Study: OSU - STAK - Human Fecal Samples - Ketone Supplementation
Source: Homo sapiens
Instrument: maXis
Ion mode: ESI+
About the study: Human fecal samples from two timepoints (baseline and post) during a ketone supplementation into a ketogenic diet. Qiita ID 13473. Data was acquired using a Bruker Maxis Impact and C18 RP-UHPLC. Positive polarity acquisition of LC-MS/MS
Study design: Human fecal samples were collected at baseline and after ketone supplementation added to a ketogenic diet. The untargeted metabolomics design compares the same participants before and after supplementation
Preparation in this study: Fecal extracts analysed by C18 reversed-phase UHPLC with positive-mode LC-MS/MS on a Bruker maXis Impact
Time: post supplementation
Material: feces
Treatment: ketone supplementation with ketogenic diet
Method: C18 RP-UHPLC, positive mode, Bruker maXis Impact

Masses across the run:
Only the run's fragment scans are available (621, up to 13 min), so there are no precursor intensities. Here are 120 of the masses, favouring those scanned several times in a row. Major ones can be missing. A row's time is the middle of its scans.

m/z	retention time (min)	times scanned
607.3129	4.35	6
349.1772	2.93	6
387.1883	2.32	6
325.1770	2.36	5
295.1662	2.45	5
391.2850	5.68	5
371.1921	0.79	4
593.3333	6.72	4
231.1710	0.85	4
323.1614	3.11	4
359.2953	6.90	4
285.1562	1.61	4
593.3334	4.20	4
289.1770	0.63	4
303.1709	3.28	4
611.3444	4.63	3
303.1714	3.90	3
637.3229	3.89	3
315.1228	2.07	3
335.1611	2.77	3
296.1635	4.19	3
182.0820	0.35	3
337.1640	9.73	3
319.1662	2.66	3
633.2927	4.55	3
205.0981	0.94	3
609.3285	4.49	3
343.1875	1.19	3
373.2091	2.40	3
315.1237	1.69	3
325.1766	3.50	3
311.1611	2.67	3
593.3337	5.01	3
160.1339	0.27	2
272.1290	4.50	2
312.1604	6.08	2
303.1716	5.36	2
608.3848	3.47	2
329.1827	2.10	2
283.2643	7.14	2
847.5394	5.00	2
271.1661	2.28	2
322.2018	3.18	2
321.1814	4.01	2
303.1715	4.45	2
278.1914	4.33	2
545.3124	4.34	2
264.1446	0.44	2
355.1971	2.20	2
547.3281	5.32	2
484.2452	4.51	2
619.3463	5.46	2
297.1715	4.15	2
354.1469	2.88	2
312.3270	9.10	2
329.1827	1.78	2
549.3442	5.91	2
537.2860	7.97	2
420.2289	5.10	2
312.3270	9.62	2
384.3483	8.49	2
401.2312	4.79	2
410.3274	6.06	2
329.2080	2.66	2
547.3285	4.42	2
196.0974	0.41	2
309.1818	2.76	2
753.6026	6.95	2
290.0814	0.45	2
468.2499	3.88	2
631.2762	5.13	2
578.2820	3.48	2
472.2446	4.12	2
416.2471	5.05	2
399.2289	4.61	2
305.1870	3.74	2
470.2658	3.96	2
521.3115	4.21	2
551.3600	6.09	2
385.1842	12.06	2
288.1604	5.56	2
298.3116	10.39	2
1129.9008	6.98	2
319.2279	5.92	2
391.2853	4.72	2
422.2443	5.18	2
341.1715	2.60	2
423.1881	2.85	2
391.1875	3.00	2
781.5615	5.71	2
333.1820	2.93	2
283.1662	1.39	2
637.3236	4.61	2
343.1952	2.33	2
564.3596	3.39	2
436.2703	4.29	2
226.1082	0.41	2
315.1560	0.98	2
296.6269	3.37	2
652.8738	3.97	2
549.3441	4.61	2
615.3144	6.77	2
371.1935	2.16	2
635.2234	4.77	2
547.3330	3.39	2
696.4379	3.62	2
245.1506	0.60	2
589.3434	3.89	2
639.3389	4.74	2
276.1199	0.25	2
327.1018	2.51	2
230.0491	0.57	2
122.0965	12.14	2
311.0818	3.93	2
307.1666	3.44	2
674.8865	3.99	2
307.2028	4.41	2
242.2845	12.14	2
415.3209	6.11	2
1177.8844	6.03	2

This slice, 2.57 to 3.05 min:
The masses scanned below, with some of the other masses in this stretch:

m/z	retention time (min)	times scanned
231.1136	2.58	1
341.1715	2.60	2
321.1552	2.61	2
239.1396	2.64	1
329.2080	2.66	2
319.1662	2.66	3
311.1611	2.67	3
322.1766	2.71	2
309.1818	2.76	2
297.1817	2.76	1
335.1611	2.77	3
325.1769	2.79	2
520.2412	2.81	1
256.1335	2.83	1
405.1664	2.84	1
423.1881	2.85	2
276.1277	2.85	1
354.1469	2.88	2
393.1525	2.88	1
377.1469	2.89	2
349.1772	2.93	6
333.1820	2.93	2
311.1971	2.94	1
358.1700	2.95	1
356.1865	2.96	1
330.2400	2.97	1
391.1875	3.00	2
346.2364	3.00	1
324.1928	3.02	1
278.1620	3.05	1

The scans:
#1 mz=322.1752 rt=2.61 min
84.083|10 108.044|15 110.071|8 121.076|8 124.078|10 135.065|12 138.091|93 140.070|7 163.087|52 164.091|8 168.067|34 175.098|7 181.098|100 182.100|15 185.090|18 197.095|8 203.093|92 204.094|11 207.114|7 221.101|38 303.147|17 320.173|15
Formula candidates: C16H24N3O4+, score 0.20.

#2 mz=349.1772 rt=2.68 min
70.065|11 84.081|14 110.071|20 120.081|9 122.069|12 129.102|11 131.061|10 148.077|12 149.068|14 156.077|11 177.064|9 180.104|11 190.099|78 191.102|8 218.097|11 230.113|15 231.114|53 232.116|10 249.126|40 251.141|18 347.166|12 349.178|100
By mass alone: 120.081 C8H10N+, 84.081 C5H10N+, 70.065 C4H8N+. Possible markers: 84.081 (lysine or pipecolate immonium).

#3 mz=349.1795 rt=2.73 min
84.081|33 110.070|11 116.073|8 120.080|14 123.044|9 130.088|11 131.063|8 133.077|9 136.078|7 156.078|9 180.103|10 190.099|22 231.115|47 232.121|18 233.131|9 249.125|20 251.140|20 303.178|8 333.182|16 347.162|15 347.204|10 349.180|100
By mass alone: 84.081 C5H10N+. Possible markers: 84.081 (lysine or pipecolate immonium).

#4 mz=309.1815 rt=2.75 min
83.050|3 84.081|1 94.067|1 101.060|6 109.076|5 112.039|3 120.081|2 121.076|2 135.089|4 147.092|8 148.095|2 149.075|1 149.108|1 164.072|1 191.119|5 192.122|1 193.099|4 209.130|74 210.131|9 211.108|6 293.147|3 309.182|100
Tentative composition C16H25N2O4+.
Peak formulas, by exact mass: 309.182 = C16H25N2O4+ precursor | 211.108 = C10H15N2O3+ (loss of C6H10O) | 209.130 = C11H17N2O2+ (loss of C5H8O2) | 193.099 = C10H13N2O2+ (loss of C6H12O2) | 191.119 = C11H15N2O+ (loss of C5H10O3) | 147.092 = C9H11N2+ (loss of C7H14O4) | 109.076 = C6H9N2+ | 101.060 = C5H9O2+ | 83.050 = C5H7O+

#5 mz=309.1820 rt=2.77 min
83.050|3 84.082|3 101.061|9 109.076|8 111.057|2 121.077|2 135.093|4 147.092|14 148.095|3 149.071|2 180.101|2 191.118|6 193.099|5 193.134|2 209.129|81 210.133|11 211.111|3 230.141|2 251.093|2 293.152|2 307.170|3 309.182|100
Tentative composition C16H25N2O4+.
Peak formulas, by exact mass: 309.182 = C16H25N2O4+ precursor | 211.111 = C15H15O+ | 209.129 = C11H17N2O2+ (loss of C5H8O2) | 191.118 = C11H15N2O+ (loss of C5H10O3) | 147.092 = C9H11N2+ (loss of C7H14O4) | 135.093 = C8H11N2+ (loss of C8H14O4) | 109.076 = C6H9N2+ | 101.061 = C5H9O2+

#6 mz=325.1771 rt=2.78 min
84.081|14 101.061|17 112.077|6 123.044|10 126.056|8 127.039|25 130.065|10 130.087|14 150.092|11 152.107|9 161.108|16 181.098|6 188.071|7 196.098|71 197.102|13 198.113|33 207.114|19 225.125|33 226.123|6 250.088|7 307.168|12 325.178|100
Tentative composition C16H25N2O5+.
Peak formulas, by exact mass: 325.178 = C16H25N2O5+ precursor | 307.168 = C16H23N2O4+ (loss of H2O) | 226.123 = C15H16NO+ | 225.125 = C11H17N2O3+ (loss of C5H8O2) | 207.114 = C11H15N2O2+ (loss of C5H10O3) | 198.113 = C10H16NO3+ (loss of C6H9NO2) | 196.098 = C10H14NO3+ (loss of C6H11NO2) | 181.098 = C9H13N2O2+ (loss of C7H12O3) | 161.108 = C10H13N2+ (loss of C6H12O5) | 152.107 = C9H14NO+ (loss of C7H11NO4) | 150.092 = C9H12NO+ (loss of C7H13NO4) | 130.087 = C6H12NO2+ (loss of C10H13NO3) | 130.065 = C9H8N+ (loss of C7H17NO5) | 127.039 = C6H7O3+ (loss of C10H18N2O2) | 126.056 = C6H8NO2+ (loss of C10H17NO3) | 123.044 = C7H7O2+ | 112.077 = C6H10NO+ | 101.061 = C5H9O2+ | 84.081 = C5H10N+

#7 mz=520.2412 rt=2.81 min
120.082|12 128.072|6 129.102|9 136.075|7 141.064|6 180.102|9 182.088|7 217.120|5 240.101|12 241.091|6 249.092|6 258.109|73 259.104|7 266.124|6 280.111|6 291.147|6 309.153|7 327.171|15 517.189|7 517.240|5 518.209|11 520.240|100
By mass alone: 128.072 C6H10NO2+, 120.082 C8H10N+. Possible markers: 120.082 (phenylalanine immonium).

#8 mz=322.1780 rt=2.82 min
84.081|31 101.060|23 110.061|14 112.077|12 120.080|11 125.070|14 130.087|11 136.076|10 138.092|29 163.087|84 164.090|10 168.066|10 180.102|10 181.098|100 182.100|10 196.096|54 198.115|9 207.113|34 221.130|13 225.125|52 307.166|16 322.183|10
C16H24N3O4+; most likely C16H23N3O4 as [M+H]+. No structure assigned. This scan alone may not settle the call.
Peak formulas, by exact mass: 225.125 = C11H17N2O3+ (loss of C5H7NO) | 221.130 = C12H17N2O2+ (loss of C4H7NO2) | 207.113 = C11H15N2O2+ (loss of C5H9NO2) | 196.096 = C10H14NO3+ (loss of C6H10N2O) | 181.098 = C9H13N2O2+ (loss of C7H11NO2) | 168.066 = C8H10NO3+ (loss of C8H14N2O) | 163.087 = C9H11N2O+ (loss of C7H13NO3) | 138.092 = C8H12NO+ (loss of C8H12N2O3) | 136.076 = C8H10NO+ (loss of C8H14N2O3) | 130.087 = C6H12NO2+ (loss of C10H12N2O2) | 120.080 = C8H10N+ | 112.077 = C6H10NO+ | 110.061 = C6H8NO+ | 101.060 = C5H9O2+ | 84.081 = C5H10N+

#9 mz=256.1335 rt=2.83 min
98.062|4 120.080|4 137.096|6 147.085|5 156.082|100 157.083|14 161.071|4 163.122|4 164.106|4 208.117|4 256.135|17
Tentative composition C16H18NO2+.
Peak formulas, by exact mass: 256.135 = C16H18NO2+ precursor | 164.106 = C10H14NO+ (loss of C6H4O) | 156.082 = C11H10N+ (loss of C5H8O2) | 137.096 = C9H13O+ (loss of C7H5NO) | 120.080 = C8H10N+ (loss of C8H8O2)
Chance of each structure for C16H17NO2 [M+H]+: 16% tert-butyl (NE)-N-(naphthalen-1-ylmethylidene)carbamate, CC(C)(C)OC(=O)N=Cc1cccc2ccccc12 | 84% not listed

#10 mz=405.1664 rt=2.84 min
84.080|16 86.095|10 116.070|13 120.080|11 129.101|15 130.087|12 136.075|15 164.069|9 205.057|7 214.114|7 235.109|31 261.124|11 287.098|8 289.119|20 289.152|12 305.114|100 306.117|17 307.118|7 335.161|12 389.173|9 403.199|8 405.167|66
By mass alone: 116.070 C5H10NO2+, 84.080 C5H10N+. Possible markers: 84.080 (lysine or pipecolate immonium).

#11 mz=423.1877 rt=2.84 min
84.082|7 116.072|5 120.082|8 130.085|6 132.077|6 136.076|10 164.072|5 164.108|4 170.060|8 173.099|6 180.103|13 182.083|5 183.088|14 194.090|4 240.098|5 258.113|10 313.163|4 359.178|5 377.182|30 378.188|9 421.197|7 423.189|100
Precursor loses CH2O2 to 377.182. By mass alone: 120.082 C8H10N+, 84.082 C5H10N+. Possible markers: 120.082 (phenylalanine immonium), 84.082 (lysine or pipecolate immonium).

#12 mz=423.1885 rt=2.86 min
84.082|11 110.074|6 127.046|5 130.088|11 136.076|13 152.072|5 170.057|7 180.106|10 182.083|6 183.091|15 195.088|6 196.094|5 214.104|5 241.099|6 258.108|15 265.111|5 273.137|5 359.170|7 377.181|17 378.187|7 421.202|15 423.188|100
Precursor loses CH2O2 to 377.181, CH2O2 + H2O to 359.170. By mass alone: 152.072 C8H10NO2+, 84.082 C5H10N+. Possible markers: 84.082 (lysine or pipecolate immonium).

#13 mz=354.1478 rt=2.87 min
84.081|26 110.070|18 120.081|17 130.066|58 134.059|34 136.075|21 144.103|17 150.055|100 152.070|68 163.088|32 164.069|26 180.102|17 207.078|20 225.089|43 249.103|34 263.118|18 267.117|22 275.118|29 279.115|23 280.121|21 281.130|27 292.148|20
Tentative composition C19H20N3O4+.
Peak formulas, by exact mass: 281.130 = C17H17N2O2+ (loss of C2H3NO2) | 279.115 = C17H15N2O2+ (loss of C2H5NO2) | 275.118 = C18H15N2O+ (loss of CH5NO3) | 263.118 = C17H15N2O+ (loss of C2H5NO3) | 249.103 = C16H13N2O+ (loss of C3H7NO3) | 225.089 = C10H13N2O4+ (loss of C9H7N) | 207.078 = C10H11N2O3+ (loss of C9H9NO) | 163.088 = C9H11N2O+ (loss of C10H9NO3) | 152.070 = C8H10NO2+ | 150.055 = C8H8NO2+ | 144.103 = C7H14NO2+ | 136.075 = C8H10NO+ | 134.059 = C8H8NO+ | 130.066 = C9H8N+ | 120.081 = C8H10N+ | 84.081 = C5H10N+
Chance of each structure for C19H19N3O4 [M+H]+: 50% Cc1ncc(CO)c(C2NC(C(=O)O)Cc3c2[nH]c2ccccc32)c1O | 50% not listed

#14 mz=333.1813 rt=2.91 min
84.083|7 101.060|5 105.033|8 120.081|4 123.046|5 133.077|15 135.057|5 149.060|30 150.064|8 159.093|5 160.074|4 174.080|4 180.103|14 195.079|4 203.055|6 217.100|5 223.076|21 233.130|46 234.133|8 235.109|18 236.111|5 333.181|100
Formula candidates: C18H25N2O4+, score 0.46. By mass alone: 120.081 C8H10N+.

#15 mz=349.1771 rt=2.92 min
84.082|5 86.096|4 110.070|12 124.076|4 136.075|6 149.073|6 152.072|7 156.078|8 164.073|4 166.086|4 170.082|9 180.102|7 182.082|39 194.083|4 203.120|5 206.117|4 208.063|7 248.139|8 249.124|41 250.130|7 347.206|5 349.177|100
Tentative composition C18H25N2O5+. This scan alone may not settle the call.
Peak formulas, by exact mass: 349.177 = C18H25N2O5+ precursor | 249.124 = C13H17N2O3+ (loss of C5H8O2) | 208.063 = C10H10NO4+ (loss of C8H15NO) | 206.117 = C12H16NO2+ (loss of C6H9NO3) | 203.120 = C12H15N2O+ (loss of C6H10O4) | 194.083 = C10H12NO3+ (loss of C8H13NO2) | 182.082 = C9H12NO3+ (loss of C9H13NO2) | 170.082 = C8H12NO3+ (loss of C10H13NO2) | 166.086 = C9H12NO2+ (loss of C9H13NO3) | 152.072 = C8H10NO2+ (loss of C10H15NO3) | 136.075 = C8H10NO+ | 124.076 = C7H10NO+ | 86.096 = C5H12N+ | 84.082 = C5H10N+

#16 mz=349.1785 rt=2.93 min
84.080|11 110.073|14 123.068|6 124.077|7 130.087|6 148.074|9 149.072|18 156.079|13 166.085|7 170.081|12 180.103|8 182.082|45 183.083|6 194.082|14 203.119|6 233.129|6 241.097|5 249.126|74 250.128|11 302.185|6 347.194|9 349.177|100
Tentative composition C18H25N2O5+. This scan alone may not settle the call.
Peak formulas, by exact mass: 349.177 = C18H25N2O5+ precursor | 249.126 = C13H17N2O3+ (loss of C5H8O2) | 233.129 = C13H17N2O2+ (loss of C5H8O3) | 203.119 = C12H15N2O+ (loss of C6H10O4) | 194.082 = C10H12NO3+ (loss of C8H13NO2) | 182.082 = C9H12NO3+ (loss of C9H13NO2) | 170.081 = C8H12NO3+ (loss of C10H13NO2) | 166.085 = C9H12NO2+ (loss of C9H13NO3) | 149.072 = C8H9N2O+ | 130.087 = C6H12NO2+ | 124.077 = C7H10NO+ | 84.080 = C5H10N+

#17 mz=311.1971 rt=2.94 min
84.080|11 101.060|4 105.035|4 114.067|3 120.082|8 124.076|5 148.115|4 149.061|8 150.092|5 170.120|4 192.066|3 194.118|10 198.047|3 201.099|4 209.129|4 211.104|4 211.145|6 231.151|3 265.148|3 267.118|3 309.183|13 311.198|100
Tentative composition C16H27N2O4+. This spectrum alone may not be enough to confirm it.
Peak formulas, by exact mass: 311.198 = C16H27N2O4+ precursor | 231.151 = C14H19N2O+ | 211.145 = C11H19N2O2+ (loss of C5H8O2) | 209.129 = C11H17N2O2+ (loss of C5H10O2) | 194.118 = C11H16NO2+ (loss of C5H11NO2) | 150.092 = C9H12NO+ (loss of C7H15NO3) | 149.061 = C9H9O2+ (loss of C7H18N2O2) | 124.076 = C7H10NO+ (loss of C9H17NO3) | 120.082 = C8H10N+ (loss of C8H17NO4) | 101.060 = C5H9O2+

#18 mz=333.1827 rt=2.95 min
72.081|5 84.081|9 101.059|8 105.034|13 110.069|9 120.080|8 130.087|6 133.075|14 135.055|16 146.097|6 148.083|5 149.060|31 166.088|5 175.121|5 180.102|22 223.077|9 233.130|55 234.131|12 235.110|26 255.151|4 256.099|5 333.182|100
By mass alone: 146.097 C10H12N+, 84.081 C5H10N+, 72.081 C4H10N+. Possible markers: 84.081 (lysine or pipecolate immonium).

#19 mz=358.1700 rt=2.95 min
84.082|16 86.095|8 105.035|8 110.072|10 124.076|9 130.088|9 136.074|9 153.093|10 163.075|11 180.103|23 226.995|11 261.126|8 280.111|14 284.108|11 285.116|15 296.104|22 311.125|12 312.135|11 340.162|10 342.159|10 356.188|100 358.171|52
By mass alone: 86.095 C5H12N+, 84.082 C5H10N+. Possible markers: 84.082 (lysine or pipecolate immonium).

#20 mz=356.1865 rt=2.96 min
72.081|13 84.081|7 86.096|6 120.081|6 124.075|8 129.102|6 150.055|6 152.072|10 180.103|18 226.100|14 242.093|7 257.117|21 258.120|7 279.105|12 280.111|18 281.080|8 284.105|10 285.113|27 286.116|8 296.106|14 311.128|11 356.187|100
Ion formula C21H26NO4+; adduct and structure open.
Peak formulas, by exact mass: 356.187 = C21H26NO4+ precursor | 311.128 = C19H19O4+ (loss of C2H7N) | 285.113 = C17H17O4+ (loss of C4H9N) | 257.117 = C16H17O3+ (loss of C5H9NO) | 152.072 = C8H10NO2+ | 150.055 = C8H8NO2+ | 124.075 = C7H10NO+ | 120.081 = C8H10N+ | 86.096 = C5H12N+ | 84.081 = C5H10N+ | 72.081 = C4H10N+

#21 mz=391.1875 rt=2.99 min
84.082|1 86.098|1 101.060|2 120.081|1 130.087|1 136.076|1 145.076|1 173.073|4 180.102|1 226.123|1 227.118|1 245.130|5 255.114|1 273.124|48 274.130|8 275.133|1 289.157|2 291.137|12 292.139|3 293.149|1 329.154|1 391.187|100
Formula candidates: C20H27N2O6+, score 0.77. The first would be C20H26N2O6 as [M+H]+. Assuming C20H27N2O6+: fragment formulas: 291.137 C15H19N2O4+, 273.124 C15H17N2O3+, 245.130 C14H17N2O2+, 173.073 C10H9N2O+. Precursor loses C6H10O4 to 245.130.

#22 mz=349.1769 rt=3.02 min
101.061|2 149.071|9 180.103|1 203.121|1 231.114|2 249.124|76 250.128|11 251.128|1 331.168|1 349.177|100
C18H25N2O5+; most likely C18H24N2O5 as [M+H]+. No structure assigned. This scan alone may not settle the call.
Peak formulas, by exact mass: 349.177 = C18H25N2O5+ precursor | 249.124 = C13H17N2O3+ (loss of C5H8O2) | 149.071 = C8H9N2O+

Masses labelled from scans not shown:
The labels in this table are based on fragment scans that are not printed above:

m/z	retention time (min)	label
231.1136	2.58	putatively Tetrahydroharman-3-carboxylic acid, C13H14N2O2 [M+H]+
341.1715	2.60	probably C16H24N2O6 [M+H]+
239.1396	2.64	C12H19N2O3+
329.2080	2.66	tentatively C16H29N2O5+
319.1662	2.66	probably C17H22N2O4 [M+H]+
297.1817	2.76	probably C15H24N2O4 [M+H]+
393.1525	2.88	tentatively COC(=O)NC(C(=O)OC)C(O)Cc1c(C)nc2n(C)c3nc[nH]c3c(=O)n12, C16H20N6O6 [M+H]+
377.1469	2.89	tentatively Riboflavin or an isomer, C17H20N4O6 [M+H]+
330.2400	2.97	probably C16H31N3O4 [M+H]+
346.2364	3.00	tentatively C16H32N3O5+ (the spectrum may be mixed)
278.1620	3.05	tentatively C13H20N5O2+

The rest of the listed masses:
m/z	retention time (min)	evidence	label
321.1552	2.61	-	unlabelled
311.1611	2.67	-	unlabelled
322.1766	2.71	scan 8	probably C16H23N3O4 [M+H]+
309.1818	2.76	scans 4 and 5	tentatively C16H25N2O4+
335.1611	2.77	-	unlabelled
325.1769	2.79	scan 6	tentatively C16H25N2O5+
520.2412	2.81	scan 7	unlabelled
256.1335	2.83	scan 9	tentatively C16H18NO2+
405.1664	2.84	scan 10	unlabelled
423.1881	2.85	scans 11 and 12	unlabelled
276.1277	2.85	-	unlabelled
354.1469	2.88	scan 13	tentatively C19H20N3O4+
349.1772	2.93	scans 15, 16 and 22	probably C18H24N2O5 [M+H]+
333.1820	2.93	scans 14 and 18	unlabelled
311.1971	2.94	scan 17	tentatively C16H27N2O4+
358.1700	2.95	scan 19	unlabelled
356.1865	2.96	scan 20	C21H26NO4+
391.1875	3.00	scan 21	unlabelled
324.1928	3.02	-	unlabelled